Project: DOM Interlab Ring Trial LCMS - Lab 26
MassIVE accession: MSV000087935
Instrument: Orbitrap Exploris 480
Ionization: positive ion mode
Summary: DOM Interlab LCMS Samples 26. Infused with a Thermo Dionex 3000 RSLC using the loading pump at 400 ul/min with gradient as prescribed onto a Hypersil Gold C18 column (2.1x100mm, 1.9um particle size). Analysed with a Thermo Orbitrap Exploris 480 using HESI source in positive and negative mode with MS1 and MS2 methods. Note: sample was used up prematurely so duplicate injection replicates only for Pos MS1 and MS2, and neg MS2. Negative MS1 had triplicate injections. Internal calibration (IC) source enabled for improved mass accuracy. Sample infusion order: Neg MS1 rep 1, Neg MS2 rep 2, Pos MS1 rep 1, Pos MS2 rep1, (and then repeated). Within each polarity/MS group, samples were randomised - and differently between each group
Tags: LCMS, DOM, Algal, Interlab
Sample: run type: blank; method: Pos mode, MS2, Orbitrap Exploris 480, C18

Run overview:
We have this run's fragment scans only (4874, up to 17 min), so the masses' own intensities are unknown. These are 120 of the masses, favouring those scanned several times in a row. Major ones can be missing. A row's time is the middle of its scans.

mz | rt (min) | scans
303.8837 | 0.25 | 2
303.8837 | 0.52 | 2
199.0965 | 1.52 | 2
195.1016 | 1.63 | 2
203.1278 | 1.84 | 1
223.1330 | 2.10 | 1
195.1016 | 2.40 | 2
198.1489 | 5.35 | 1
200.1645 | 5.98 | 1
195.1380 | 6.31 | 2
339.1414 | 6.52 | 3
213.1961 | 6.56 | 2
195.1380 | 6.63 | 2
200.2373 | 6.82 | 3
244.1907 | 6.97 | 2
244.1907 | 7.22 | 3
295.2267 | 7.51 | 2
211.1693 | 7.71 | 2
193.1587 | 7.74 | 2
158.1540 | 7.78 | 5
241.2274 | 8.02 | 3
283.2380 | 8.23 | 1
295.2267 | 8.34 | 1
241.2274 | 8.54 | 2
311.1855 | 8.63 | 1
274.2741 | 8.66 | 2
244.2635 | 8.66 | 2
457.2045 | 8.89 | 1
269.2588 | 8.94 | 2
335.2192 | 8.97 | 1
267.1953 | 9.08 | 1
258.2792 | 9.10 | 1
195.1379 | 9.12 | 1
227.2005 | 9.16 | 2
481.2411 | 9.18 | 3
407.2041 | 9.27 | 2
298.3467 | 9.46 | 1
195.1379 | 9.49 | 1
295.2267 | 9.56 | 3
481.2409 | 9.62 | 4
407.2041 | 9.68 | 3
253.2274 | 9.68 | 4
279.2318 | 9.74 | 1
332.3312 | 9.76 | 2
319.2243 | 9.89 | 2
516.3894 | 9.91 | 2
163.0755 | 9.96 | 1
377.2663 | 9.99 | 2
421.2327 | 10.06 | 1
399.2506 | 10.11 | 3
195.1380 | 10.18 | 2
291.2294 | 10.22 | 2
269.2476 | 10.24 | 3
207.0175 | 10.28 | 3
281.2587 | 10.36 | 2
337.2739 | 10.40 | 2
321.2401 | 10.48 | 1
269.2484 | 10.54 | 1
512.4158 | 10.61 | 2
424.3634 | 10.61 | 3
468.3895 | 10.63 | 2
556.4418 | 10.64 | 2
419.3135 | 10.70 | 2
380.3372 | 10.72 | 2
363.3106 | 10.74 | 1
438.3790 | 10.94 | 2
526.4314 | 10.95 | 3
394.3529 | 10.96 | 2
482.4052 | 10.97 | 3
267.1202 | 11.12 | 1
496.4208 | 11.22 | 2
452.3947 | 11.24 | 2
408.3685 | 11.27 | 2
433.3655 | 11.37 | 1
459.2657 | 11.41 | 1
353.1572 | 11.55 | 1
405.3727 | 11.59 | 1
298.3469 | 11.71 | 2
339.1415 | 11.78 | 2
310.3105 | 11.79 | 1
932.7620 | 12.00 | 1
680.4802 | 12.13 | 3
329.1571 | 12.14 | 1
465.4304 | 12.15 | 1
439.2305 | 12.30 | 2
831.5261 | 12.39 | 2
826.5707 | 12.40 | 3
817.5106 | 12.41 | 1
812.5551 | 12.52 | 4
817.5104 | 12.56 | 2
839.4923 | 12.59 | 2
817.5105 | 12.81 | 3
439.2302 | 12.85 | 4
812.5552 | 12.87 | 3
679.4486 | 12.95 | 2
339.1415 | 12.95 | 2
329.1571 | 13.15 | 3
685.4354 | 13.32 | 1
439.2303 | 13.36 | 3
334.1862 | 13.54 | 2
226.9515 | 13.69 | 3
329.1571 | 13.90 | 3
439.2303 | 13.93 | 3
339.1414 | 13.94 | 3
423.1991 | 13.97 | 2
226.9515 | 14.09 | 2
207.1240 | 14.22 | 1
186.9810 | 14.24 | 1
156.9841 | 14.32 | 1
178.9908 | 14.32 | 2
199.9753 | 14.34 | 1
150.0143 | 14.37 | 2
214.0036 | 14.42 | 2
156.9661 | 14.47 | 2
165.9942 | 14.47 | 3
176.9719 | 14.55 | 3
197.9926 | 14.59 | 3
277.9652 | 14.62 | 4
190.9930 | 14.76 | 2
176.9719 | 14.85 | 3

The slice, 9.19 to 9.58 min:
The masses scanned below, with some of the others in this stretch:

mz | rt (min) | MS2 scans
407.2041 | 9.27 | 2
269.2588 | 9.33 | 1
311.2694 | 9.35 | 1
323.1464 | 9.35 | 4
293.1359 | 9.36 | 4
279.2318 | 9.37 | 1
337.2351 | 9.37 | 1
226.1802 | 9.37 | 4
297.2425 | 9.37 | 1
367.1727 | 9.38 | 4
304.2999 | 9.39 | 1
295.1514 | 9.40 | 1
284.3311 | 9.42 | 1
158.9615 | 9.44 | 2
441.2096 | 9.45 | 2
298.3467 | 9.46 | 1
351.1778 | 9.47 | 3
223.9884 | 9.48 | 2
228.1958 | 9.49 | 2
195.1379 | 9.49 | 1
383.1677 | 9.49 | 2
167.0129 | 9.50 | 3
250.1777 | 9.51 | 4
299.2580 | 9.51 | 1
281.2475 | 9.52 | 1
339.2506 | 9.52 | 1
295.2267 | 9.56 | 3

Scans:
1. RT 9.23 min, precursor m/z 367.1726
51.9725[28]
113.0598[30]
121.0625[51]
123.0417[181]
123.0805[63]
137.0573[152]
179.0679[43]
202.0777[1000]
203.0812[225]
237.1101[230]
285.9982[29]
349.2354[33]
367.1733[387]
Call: Ion formula probably C17H28NaO7+. A better scan would help confirm this.

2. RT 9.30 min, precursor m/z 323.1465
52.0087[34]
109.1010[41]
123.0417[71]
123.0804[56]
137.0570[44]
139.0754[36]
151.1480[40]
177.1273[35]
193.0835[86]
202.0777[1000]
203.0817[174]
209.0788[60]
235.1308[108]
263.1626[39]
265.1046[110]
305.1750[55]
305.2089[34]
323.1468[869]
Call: Ion formula probably C15H24NaO6+.

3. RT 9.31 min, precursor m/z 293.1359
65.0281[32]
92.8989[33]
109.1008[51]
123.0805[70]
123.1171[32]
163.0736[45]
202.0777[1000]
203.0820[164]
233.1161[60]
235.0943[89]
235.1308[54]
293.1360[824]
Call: Small ions: 123.0805 C8H11O+, 109.1008 C8H13+. Candidate ion formulas, none certain: C20H21S+, score 0.50. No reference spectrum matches.

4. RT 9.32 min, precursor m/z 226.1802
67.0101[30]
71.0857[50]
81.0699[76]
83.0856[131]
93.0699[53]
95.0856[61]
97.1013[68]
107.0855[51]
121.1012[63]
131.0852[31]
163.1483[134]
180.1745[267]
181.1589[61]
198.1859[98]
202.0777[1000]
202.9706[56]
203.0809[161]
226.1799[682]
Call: The ion is C13H24NO2+.

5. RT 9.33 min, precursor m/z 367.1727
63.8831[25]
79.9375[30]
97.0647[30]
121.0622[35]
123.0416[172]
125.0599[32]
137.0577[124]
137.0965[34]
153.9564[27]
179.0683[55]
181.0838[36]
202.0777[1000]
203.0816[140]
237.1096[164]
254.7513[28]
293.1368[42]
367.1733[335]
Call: Ion formula probably C17H28NaO7+. A better scan would help confirm this.

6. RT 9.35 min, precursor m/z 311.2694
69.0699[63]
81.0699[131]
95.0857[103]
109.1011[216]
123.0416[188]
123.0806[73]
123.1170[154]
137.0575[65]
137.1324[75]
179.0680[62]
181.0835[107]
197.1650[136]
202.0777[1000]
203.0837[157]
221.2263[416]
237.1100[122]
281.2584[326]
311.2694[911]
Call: Precursor loses CH2O to 281.2584. Small ions: 137.1324 C10H17+, 123.1170 C9H15+, 123.0806 C8H11O+, 109.1011 C8H13+, 95.0857 C7H11+, 81.0699 C6H9+, 69.0699 C5H9+. Formula: undetermined. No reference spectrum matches.

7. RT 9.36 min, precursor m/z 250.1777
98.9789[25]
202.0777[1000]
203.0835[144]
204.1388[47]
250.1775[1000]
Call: The ion is C13H25NNaO2+. This ion alone may not settle the call.

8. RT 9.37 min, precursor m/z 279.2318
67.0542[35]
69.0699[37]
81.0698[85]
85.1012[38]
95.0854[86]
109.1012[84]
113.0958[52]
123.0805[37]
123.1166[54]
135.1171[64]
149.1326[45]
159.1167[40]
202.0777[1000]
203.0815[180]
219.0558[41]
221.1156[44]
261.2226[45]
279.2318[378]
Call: The ion is C18H31O2+.

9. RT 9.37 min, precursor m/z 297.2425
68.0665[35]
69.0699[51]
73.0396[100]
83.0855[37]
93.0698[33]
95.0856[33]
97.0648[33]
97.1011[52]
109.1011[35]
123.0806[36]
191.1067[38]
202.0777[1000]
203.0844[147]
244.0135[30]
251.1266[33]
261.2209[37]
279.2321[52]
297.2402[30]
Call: Ion formula probably C18H33O3+. Some main peaks are unassigned, so the spectrum may be mixed.

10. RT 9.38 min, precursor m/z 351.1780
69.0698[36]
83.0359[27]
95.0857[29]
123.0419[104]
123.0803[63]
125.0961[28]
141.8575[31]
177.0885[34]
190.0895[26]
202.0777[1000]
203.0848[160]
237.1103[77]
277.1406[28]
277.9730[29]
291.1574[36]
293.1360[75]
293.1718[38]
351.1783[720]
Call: The ion is C17H28NaO6+. This ion alone may not settle the call.

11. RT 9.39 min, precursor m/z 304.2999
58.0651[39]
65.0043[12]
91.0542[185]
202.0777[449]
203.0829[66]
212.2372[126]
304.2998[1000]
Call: Ion formula probably C21H38N+.

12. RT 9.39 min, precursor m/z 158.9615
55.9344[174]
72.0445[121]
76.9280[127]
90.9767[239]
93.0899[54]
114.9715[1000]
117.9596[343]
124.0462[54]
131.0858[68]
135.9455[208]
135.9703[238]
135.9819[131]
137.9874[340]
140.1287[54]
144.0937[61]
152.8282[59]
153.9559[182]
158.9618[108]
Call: Likely salt cluster ion.

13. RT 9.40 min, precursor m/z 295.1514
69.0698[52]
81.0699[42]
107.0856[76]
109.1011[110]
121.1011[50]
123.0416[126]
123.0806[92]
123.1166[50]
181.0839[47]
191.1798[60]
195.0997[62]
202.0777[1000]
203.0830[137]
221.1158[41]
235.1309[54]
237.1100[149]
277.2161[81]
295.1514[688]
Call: Ion formula probably C14H24NaO5+. The call may need more than this one scan.

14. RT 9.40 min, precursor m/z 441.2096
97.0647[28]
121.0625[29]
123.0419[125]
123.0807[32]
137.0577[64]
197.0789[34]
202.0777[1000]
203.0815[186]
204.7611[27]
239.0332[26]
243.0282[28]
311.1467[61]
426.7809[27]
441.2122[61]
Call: Ion formula probably C20H34NaO9+. This ion alone may not settle the call.
Peaks: 123.0419 C5H8NaO2+ | 137.0577 C6H10NaO2+ | 311.1467 C14H24NaO6+ (loss of C6H10O3) | 441.2122 C20H34NaO9+ precursor

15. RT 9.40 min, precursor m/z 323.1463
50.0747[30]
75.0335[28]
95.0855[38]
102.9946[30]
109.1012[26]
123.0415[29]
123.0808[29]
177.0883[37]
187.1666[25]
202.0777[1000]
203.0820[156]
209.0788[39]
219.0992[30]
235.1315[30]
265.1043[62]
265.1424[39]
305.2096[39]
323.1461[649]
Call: Ion formula probably C15H24NaO6+. This ion alone may not settle the call.

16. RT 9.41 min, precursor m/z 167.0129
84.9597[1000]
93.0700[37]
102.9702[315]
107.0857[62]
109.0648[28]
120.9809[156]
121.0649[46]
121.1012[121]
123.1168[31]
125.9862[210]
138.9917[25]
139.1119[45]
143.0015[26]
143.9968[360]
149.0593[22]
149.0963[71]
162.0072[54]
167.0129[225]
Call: Likely inorganic or metal-containing ion.

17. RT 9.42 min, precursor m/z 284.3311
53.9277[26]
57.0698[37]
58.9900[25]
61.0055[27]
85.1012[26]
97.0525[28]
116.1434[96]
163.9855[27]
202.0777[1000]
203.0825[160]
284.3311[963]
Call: Ion formula probably C19H42N+. Some main peaks are unassigned, so the spectrum may be mixed.

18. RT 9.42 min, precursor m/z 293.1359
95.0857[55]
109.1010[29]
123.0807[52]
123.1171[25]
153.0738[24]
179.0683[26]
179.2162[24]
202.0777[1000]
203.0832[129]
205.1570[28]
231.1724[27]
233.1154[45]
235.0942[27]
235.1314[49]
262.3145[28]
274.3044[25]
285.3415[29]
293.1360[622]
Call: Small ions: 123.0807 C8H11O+, 95.0857 C7H11+. Candidate ion formulas, none certain: C20H21S+, score 0.21. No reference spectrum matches.

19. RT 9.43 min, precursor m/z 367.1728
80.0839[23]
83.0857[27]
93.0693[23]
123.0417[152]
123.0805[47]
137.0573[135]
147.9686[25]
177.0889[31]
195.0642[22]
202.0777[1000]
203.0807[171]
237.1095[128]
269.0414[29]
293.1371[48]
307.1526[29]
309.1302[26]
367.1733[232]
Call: Ion formula probably C17H28NaO7+. A better scan would help confirm this. Some main peaks are unassigned, so the spectrum may be mixed.

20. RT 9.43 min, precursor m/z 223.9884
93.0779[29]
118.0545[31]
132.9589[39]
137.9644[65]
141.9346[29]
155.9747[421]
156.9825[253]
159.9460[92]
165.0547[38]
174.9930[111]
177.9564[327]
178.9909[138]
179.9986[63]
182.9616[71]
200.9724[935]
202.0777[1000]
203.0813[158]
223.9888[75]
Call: Likely metal adduct ion.

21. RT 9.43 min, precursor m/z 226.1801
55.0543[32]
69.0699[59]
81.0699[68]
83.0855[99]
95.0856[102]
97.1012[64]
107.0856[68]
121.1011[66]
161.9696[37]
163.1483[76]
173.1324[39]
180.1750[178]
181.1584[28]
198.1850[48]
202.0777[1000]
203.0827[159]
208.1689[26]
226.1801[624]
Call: The ion is C13H24NO2+.

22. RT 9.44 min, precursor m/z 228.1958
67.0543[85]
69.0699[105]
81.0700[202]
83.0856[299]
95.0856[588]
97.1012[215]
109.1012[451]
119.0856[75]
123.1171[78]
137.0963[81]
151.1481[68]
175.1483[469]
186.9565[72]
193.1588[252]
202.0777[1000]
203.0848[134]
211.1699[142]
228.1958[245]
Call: The ion is C13H26NO2+.
Peaks: 67.0543 C5H7+ (loss of C8H19NO2) | 69.0699 C5H9+ (loss of C8H17NO2) | 81.0700 C6H9+ (loss of C7H17NO2) | 83.0856 C6H11+ (loss of C7H15NO2) | 95.0856 C7H11+ (loss of C6H15NO2) | 97.1012 C7H13+ (loss of C6H13NO2) | 109.1012 C8H13+ (loss of C5H13NO2) | 119.0856 C9H11+ | 123.1171 C9H15+ (loss of C4H11NO2) | 151.1481 C11H19+ (loss of C2H7NO2) | 175.1483 C13H19+ (loss of 2 H2O + NH3) | 193.1588 C13H21O+ (loss of H2O + NH3) | 211.1699 C13H23O2+ (loss of NH3) | 228.1958 C13H26NO2+ precursor

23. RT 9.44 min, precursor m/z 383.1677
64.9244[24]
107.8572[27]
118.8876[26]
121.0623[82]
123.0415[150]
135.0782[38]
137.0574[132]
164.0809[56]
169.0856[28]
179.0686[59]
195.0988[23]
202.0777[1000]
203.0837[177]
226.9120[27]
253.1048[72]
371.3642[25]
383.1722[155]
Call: Candidate ion formulas, none certain: C17H28NaO8+, score 0.51. If right, neutral C17H28O8, [M+Na]+. Under C17H28NaO8+: fragment formulas: 253.1048 C11H18NaO5+, 179.0686 C8H12NaO3+, 137.0574 C6H10NaO2+, 123.0415 C5H8NaO2+, 121.0623 C6H10NaO+. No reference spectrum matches.

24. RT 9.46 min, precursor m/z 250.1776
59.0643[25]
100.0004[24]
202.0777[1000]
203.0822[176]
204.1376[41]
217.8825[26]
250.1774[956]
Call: The ion is C13H25NNaO2+. This ion alone may not settle the call. Some main peaks are unassigned, so the spectrum may be mixed.

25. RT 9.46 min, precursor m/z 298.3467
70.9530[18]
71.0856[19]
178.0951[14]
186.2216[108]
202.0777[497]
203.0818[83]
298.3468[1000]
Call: Ion formula probably C20H44N+.

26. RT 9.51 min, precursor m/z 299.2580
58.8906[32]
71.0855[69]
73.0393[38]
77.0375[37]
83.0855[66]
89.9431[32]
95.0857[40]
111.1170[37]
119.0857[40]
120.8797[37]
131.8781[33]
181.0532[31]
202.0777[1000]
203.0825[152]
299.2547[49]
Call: The ion is C18H35O3+. A better scan would help confirm this.

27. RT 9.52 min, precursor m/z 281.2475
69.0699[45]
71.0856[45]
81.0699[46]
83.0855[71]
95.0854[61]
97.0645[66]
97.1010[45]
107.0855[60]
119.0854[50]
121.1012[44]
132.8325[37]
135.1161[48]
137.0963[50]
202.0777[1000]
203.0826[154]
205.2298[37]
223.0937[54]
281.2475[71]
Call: Ion formula probably C18H33O2+. Some main peaks are unassigned, so the spectrum may be mixed.

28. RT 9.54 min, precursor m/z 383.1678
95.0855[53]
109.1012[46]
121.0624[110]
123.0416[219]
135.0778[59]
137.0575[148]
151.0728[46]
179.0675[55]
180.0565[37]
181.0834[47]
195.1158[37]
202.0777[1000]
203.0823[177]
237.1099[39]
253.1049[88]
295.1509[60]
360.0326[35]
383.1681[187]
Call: Small ions: 95.0855 C7H11+. Candidate ion formulas, none certain: C17H28NaO8+, score 0.30. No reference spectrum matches.

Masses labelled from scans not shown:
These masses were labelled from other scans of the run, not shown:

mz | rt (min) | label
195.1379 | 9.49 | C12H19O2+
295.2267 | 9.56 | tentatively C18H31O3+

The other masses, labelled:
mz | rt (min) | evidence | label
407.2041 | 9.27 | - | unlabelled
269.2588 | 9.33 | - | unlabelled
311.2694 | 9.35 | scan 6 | unlabelled
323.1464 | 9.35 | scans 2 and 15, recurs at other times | tentatively C15H24NaO6+ (perhaps background, or a peak's tail)
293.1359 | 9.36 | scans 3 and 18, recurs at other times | unlabelled (perhaps background, or a peak's tail)
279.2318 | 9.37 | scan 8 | probably C18H31O2+
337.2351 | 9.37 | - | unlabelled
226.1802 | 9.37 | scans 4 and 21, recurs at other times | probably C13H24NO2+ (perhaps background, or a peak's tail)
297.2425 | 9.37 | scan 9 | tentatively C18H33O3+ (the spectrum may be mixed)
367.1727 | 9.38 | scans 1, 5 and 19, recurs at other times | tentatively C17H28NaO7+ (perhaps background, or a peak's tail)
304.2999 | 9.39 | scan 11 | tentatively C21H38N+
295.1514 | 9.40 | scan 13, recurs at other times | tentatively C14H24NaO5+ (perhaps background, or a peak's tail)
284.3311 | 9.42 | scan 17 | tentatively C19H42N+ (the spectrum may be mixed)
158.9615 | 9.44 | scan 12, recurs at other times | probably a salt cluster ion (perhaps background, or a peak's tail)
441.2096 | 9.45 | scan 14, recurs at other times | tentatively C20H34NaO9+ (perhaps background, or a peak's tail)
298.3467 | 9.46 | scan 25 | tentatively C20H44N+
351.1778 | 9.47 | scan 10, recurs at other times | probably C17H28NaO6+ (perhaps background, or a peak's tail)
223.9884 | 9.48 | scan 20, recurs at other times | probably a metal adduct ion (perhaps background, or a peak's tail)
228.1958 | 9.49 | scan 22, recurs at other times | C13H26NO2+ (perhaps background, or a peak's tail)
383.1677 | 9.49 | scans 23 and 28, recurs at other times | unlabelled (perhaps background, or a peak's tail)
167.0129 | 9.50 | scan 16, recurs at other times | probably an inorganic or metal-containing ion (perhaps background, or a peak's tail)
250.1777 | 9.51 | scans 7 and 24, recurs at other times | probably C13H25NNaO2+ (perhaps background, or a peak's tail)
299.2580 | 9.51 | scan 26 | probably C18H35O3+
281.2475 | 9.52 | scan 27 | tentatively C18H33O2+ (the spectrum may be mixed)
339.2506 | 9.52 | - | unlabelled